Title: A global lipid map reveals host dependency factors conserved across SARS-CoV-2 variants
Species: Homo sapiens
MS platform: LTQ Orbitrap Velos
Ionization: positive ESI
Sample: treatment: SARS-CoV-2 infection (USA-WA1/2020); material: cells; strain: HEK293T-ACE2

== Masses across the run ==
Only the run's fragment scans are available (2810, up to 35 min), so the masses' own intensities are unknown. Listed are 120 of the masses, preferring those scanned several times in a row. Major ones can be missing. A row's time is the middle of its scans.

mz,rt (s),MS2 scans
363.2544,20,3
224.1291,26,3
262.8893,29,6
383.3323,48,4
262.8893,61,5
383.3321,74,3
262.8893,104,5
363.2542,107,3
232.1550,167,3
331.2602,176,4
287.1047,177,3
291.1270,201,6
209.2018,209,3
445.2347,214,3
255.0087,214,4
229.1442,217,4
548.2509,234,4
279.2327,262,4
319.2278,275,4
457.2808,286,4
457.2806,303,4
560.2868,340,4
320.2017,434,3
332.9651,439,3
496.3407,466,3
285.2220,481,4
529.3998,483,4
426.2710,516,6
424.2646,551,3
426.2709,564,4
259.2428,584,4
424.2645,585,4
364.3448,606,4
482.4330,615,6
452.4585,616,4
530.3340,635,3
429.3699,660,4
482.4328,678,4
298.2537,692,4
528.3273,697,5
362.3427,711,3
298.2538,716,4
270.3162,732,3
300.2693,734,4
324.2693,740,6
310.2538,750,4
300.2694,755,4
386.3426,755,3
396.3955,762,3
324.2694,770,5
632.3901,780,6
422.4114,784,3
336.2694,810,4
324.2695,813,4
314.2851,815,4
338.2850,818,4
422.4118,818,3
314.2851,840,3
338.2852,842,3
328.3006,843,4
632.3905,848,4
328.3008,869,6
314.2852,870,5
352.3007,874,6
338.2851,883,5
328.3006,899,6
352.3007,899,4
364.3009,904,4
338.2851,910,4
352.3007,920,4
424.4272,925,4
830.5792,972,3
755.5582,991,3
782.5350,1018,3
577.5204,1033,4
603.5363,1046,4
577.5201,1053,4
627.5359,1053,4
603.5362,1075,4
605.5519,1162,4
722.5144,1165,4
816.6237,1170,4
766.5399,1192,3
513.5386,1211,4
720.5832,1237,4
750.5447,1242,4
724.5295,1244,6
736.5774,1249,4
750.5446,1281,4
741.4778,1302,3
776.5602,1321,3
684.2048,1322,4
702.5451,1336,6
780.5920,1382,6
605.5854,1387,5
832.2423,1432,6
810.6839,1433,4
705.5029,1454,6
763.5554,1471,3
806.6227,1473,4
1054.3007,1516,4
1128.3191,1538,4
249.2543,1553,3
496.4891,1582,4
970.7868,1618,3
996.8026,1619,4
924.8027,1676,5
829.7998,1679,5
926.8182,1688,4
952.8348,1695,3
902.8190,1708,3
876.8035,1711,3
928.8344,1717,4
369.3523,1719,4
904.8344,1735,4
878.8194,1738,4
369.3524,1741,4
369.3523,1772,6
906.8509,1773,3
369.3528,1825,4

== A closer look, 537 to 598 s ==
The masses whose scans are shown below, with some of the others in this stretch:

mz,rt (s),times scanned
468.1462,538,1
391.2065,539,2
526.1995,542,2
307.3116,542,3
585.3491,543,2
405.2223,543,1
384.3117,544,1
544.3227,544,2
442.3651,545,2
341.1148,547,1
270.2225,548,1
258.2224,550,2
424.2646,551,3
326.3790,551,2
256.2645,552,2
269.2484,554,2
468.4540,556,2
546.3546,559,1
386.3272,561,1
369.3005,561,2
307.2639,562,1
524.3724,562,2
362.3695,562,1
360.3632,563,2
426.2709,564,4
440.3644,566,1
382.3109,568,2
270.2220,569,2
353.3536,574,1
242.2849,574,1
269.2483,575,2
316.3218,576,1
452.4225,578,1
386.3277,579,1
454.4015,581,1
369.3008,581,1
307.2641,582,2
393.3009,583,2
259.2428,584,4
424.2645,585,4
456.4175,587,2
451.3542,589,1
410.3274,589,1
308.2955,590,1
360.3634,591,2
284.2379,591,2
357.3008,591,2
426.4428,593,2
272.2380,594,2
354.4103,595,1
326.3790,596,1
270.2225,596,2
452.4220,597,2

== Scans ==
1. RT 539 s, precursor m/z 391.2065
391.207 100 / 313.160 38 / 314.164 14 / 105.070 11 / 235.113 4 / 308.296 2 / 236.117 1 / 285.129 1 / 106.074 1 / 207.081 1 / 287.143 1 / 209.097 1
Mass differences fit C6H6 to 313.160. Fragments with one fitting formula: 105.070 C8H9+.

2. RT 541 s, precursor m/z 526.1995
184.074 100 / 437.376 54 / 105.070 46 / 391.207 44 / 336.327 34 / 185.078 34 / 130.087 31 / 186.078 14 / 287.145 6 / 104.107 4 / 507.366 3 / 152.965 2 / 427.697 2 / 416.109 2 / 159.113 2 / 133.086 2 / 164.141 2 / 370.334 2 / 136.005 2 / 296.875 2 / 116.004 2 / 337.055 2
Fragments with one fitting formula: 130.087 C6H12NO2+, 105.070 C8H9+.

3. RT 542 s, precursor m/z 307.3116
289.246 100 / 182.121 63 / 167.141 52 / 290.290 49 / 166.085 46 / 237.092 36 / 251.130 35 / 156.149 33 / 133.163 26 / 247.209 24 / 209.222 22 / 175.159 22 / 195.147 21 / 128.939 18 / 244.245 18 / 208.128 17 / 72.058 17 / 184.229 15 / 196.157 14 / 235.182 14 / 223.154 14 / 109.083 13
Best ion formula, uncertain: C20H39N2+. Much of the strong signal is not assigned to this ion.

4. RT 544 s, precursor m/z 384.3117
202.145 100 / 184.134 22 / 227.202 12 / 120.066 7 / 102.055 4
Composition C22H42NO4+; not identified further. Estimated probability 0.98.
Annotated peaks:
  102.055 C4H8NO2+
  120.066 C4H10NO3+
  184.134 C10H18NO2+
  202.145 C10H20NO3+
  227.202 C14H27O2+

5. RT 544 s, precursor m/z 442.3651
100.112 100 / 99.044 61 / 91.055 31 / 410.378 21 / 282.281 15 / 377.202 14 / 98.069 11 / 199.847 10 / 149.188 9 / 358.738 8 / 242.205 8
Tentative formulas, best first: C24H48N3O4+ 0.37. Fragments with one fitting formula: 100.112 C6H14N+, 99.044 C5H7O2+, 91.055 C7H7+.

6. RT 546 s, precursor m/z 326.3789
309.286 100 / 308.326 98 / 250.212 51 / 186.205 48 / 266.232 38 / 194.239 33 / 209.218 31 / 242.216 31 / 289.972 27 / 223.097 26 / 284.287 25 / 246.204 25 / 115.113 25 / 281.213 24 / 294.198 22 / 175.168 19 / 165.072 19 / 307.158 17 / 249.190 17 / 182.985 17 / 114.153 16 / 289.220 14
Best ion formula, uncertain: C22H48N+. A better scan would help confirm this. Much of the strong signal is not assigned to this ion.

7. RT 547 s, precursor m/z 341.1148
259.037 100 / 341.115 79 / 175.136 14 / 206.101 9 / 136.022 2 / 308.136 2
Ion C19H21N2S2+, likely [M+H]+ of C19H20N2S2; structure open. Estimated probability 0.98.
Annotated peaks:
  175.136 C12H17N+•
  206.101 C12H16NS+
  259.037 C13H11N2S2+ loss of C6H10
  341.115 C19H21N2S2+ (precursor)
Candidates for C19H20N2S2 [M+H]+, with the chance of each:
  c1ccc2sc(Sc3ccc(NC4CCCCC4)cc3)nc2c1 (in silico), p=16%
  other, p=84%

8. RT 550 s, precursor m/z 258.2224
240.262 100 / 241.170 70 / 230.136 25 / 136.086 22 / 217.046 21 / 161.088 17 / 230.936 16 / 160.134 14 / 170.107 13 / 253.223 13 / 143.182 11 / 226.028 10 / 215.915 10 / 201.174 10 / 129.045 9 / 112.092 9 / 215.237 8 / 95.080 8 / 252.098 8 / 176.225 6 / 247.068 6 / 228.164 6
No annotation.

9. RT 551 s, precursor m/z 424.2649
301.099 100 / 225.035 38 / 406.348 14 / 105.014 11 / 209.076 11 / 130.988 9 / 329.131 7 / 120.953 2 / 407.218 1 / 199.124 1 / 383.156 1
Composition C30H34NO+; not identified further. A better scan would help confirm this. Much of the strong signal is not assigned to this ion.

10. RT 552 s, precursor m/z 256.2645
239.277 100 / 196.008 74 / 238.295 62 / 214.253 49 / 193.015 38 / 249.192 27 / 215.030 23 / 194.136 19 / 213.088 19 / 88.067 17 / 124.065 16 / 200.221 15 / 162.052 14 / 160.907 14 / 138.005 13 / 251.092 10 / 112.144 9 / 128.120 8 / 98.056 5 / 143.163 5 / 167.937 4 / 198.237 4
Best ion formula, uncertain: C16H34NO+. A better scan would help confirm this. Much of the strong signal is not assigned to this ion.

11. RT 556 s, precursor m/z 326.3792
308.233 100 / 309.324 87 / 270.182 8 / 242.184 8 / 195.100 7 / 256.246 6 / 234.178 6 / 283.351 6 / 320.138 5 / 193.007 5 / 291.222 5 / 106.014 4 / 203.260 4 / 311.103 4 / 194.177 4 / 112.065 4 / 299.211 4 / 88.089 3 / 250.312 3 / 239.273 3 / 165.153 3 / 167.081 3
Best ion formula, uncertain: C22H48N+. A better scan would help confirm this. Much of the strong signal is not assigned to this ion.

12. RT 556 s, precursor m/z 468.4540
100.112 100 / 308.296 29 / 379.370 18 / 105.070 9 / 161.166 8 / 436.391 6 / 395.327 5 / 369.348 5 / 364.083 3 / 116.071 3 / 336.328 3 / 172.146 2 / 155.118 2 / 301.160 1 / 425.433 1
Tentative formulas, best first: C28H58N3O2+ 0.63. The first would be C28H57N3O2 as [M+H]+. Assuming C28H58N3O2+: assigned product ions: 379.370 C24H47N2O+, 369.348 C22H45N2O2+, 308.296 C20H38NO+, 161.166 C8H21N2O+, 105.070 C8H9+, 100.112 C6H14N+.

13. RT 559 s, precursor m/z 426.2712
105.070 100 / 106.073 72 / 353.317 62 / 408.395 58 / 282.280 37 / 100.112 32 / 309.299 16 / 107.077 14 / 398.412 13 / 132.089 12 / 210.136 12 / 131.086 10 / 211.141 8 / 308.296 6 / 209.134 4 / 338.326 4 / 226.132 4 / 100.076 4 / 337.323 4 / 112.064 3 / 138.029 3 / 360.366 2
Fragments with one fitting formula: 131.086 C10H11+, 105.070 C8H9+, 100.112 C6H14N+.

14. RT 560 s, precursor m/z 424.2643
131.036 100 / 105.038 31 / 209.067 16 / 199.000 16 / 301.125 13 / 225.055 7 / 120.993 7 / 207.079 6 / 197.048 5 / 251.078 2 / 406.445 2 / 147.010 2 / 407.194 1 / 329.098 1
Composition C30H34NO+; not identified further. A better scan would help confirm this. Estimated probability 0.98.

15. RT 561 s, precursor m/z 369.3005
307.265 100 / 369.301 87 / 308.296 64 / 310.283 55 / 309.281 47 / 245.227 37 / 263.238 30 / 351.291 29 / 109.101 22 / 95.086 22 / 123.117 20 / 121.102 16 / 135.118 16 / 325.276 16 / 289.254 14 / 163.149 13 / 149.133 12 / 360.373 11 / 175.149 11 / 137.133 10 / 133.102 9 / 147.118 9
Composition C22H41O4+; not identified further. Estimated probability 0.99.
Annotated peaks:
  95.086 C7H11+
  109.101 C8H13+
  121.102 C9H13+
  123.117 C9H15+
  133.102 C10H13+
  135.118 C10H15+
  137.133 C10H17+
  147.118 C11H15+
  149.133 C11H17+
  163.149 C12H19+
  175.149 C13H19+
  263.238 C18H31O+
  289.254 C20H33O+
  307.265 C20H35O2+ loss of C2H6O2
  309.281 C20H37O2+ loss of C2H4O2
  351.291 C22H39O3+ loss of H2O
  369.301 C22H41O4+ (precursor)
Candidates for C22H40O4 [M+H]+, with the chance of each:
  2-(2-hydroxyethoxy)ethyl (9Z,12Z)-octadeca-9,12-dienoate, CCCCCC=CCC=CCCCCCCCC(=O)OCCOCCO, p=24%
  other, p=76%

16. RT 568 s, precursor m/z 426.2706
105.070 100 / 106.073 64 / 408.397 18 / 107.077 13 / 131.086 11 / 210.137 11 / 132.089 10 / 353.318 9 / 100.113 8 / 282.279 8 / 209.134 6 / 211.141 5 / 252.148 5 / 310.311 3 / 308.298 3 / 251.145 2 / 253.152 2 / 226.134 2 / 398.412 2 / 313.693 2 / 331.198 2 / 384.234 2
Fragments with one fitting formula: 131.086 C10H11+, 105.070 C8H9+, 100.113 C6H14N+.

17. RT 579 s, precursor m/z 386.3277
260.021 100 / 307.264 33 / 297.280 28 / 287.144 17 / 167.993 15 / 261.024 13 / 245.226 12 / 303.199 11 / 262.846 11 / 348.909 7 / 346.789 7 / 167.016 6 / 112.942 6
Best ion formula, uncertain: C22H44NO4+. A better scan would help confirm this.

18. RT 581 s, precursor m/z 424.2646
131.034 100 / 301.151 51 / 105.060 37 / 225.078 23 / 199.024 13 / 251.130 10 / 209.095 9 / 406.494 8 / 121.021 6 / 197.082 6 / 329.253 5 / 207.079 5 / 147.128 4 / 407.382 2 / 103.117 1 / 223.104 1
Composition C30H34NO+; not identified further. A better scan would help confirm this. Much of the strong signal is not assigned to this ion.

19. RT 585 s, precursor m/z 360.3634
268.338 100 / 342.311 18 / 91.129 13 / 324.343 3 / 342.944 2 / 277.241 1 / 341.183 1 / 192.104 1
Best ion formula, uncertain: C25H46N+. Much of the strong signal is not assigned to this ion.

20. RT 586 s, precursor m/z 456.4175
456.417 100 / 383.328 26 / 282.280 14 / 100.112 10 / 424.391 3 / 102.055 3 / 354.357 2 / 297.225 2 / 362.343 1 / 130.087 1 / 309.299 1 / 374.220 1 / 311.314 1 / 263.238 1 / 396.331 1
Tentative formulas, best first: C26H54N3O3+ 0.14. Mass differences fit CH4O to 424.391. Fragments with one fitting formula: 102.055 C4H8NO2+, 100.112 C6H14N+.

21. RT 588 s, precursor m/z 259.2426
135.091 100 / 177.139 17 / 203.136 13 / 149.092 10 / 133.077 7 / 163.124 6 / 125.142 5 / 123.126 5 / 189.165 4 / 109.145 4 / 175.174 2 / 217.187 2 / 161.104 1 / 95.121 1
Composition C19H31+; not identified further. A better scan would help confirm this. Much of the strong signal is not assigned to this ion.

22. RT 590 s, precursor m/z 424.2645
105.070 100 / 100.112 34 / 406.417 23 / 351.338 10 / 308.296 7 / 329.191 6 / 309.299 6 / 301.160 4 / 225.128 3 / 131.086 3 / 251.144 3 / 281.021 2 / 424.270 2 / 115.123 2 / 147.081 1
Composition C30H34NO+; not identified further. A better scan would help confirm this. Estimated probability 0.90.
Annotated peaks:
  105.070 C8H9+
  329.191 C24H25O+ loss of C6H9N

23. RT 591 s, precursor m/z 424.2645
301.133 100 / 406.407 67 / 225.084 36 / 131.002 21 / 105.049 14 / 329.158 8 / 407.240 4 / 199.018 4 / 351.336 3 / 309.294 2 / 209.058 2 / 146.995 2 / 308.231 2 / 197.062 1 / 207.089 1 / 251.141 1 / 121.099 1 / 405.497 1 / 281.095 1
Composition C30H34NO+; not identified further. A better scan would help confirm this. Much of the strong signal is not assigned to this ion.

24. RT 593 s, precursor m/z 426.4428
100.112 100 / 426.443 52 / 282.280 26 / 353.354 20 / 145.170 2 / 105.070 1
Ion C26H56N3O+, likely [M+H]+ of C26H55N3O; structure open. Estimated probability 0.75.
Annotated peaks:
  100.112 C6H14N+
  282.280 C18H36NO+
  353.354 C22H45N2O+ loss of C4H11N
  426.443 C26H56N3O+ (precursor)
Candidates for C26H55N3O [M+H]+, with the chance of each:
  CCCCCCCCCCCCCCCC(=O)NCCN(CC)CCN(CC)CC (in silico), p=13%
  other, p=87%

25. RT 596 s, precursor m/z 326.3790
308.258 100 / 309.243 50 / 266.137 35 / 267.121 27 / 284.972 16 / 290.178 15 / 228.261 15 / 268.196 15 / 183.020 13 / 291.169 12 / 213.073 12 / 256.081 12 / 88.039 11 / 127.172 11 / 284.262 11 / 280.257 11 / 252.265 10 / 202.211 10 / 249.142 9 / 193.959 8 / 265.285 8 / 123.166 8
Fragments with one fitting formula: 88.039 C3H6NO2+.

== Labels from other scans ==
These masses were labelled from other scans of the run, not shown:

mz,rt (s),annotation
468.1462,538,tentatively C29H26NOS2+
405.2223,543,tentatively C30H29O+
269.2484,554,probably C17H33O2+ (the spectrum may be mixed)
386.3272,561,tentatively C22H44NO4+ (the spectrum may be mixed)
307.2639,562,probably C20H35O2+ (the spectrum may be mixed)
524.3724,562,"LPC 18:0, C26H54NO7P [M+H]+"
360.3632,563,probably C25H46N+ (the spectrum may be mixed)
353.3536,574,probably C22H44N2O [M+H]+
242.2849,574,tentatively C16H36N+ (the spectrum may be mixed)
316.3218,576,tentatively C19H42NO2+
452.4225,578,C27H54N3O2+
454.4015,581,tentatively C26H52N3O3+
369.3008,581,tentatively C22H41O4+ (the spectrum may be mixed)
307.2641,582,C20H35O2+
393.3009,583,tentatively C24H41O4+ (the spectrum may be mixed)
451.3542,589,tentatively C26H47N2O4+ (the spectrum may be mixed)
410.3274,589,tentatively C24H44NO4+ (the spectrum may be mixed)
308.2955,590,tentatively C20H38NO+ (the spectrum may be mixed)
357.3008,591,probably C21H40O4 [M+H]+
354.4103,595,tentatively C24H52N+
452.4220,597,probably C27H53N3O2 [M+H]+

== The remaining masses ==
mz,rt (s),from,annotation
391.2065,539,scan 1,no label
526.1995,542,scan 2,no label
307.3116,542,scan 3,tentatively C20H39N2+ (the spectrum may be mixed)
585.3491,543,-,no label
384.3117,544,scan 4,C22H42NO4+
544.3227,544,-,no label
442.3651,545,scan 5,no label
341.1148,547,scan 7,probably C19H20N2S2 [M+H]+
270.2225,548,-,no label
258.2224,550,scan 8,no label
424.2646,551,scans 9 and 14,probably C30H34NO+ (the spectrum may be mixed)
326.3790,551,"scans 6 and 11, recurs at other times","tentatively C22H48N+ (the spectrum may be mixed) (perhaps background, or a peak's tail)"
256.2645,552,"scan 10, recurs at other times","tentatively C16H34NO+ (the spectrum may be mixed) (perhaps background, or a peak's tail)"
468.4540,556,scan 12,no label
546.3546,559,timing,probably [M+Na]+ of the molecule that gives 524.3724 (LPC 18:0)
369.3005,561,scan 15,C22H41O4+
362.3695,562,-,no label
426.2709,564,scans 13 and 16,no label
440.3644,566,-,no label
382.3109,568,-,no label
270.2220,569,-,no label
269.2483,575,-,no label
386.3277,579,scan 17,tentatively C22H44NO4+
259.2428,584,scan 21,probably C19H31+ (the spectrum may be mixed)
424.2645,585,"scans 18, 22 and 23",probably C30H34NO+ (the spectrum may be mixed)
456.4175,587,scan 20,no label
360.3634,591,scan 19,tentatively C25H46N+ (the spectrum may be mixed)
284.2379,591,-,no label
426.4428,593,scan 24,probably C26H55N3O [M+H]+
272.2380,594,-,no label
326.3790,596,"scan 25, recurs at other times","no label (perhaps background, or a peak's tail)"
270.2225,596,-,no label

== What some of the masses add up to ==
- At 562 s, 2 masses probably come from one molecule, LPC 18:0 (C26H54NO7P): 524.3724 [M+H]+ and 546.3546 [M+Na]+.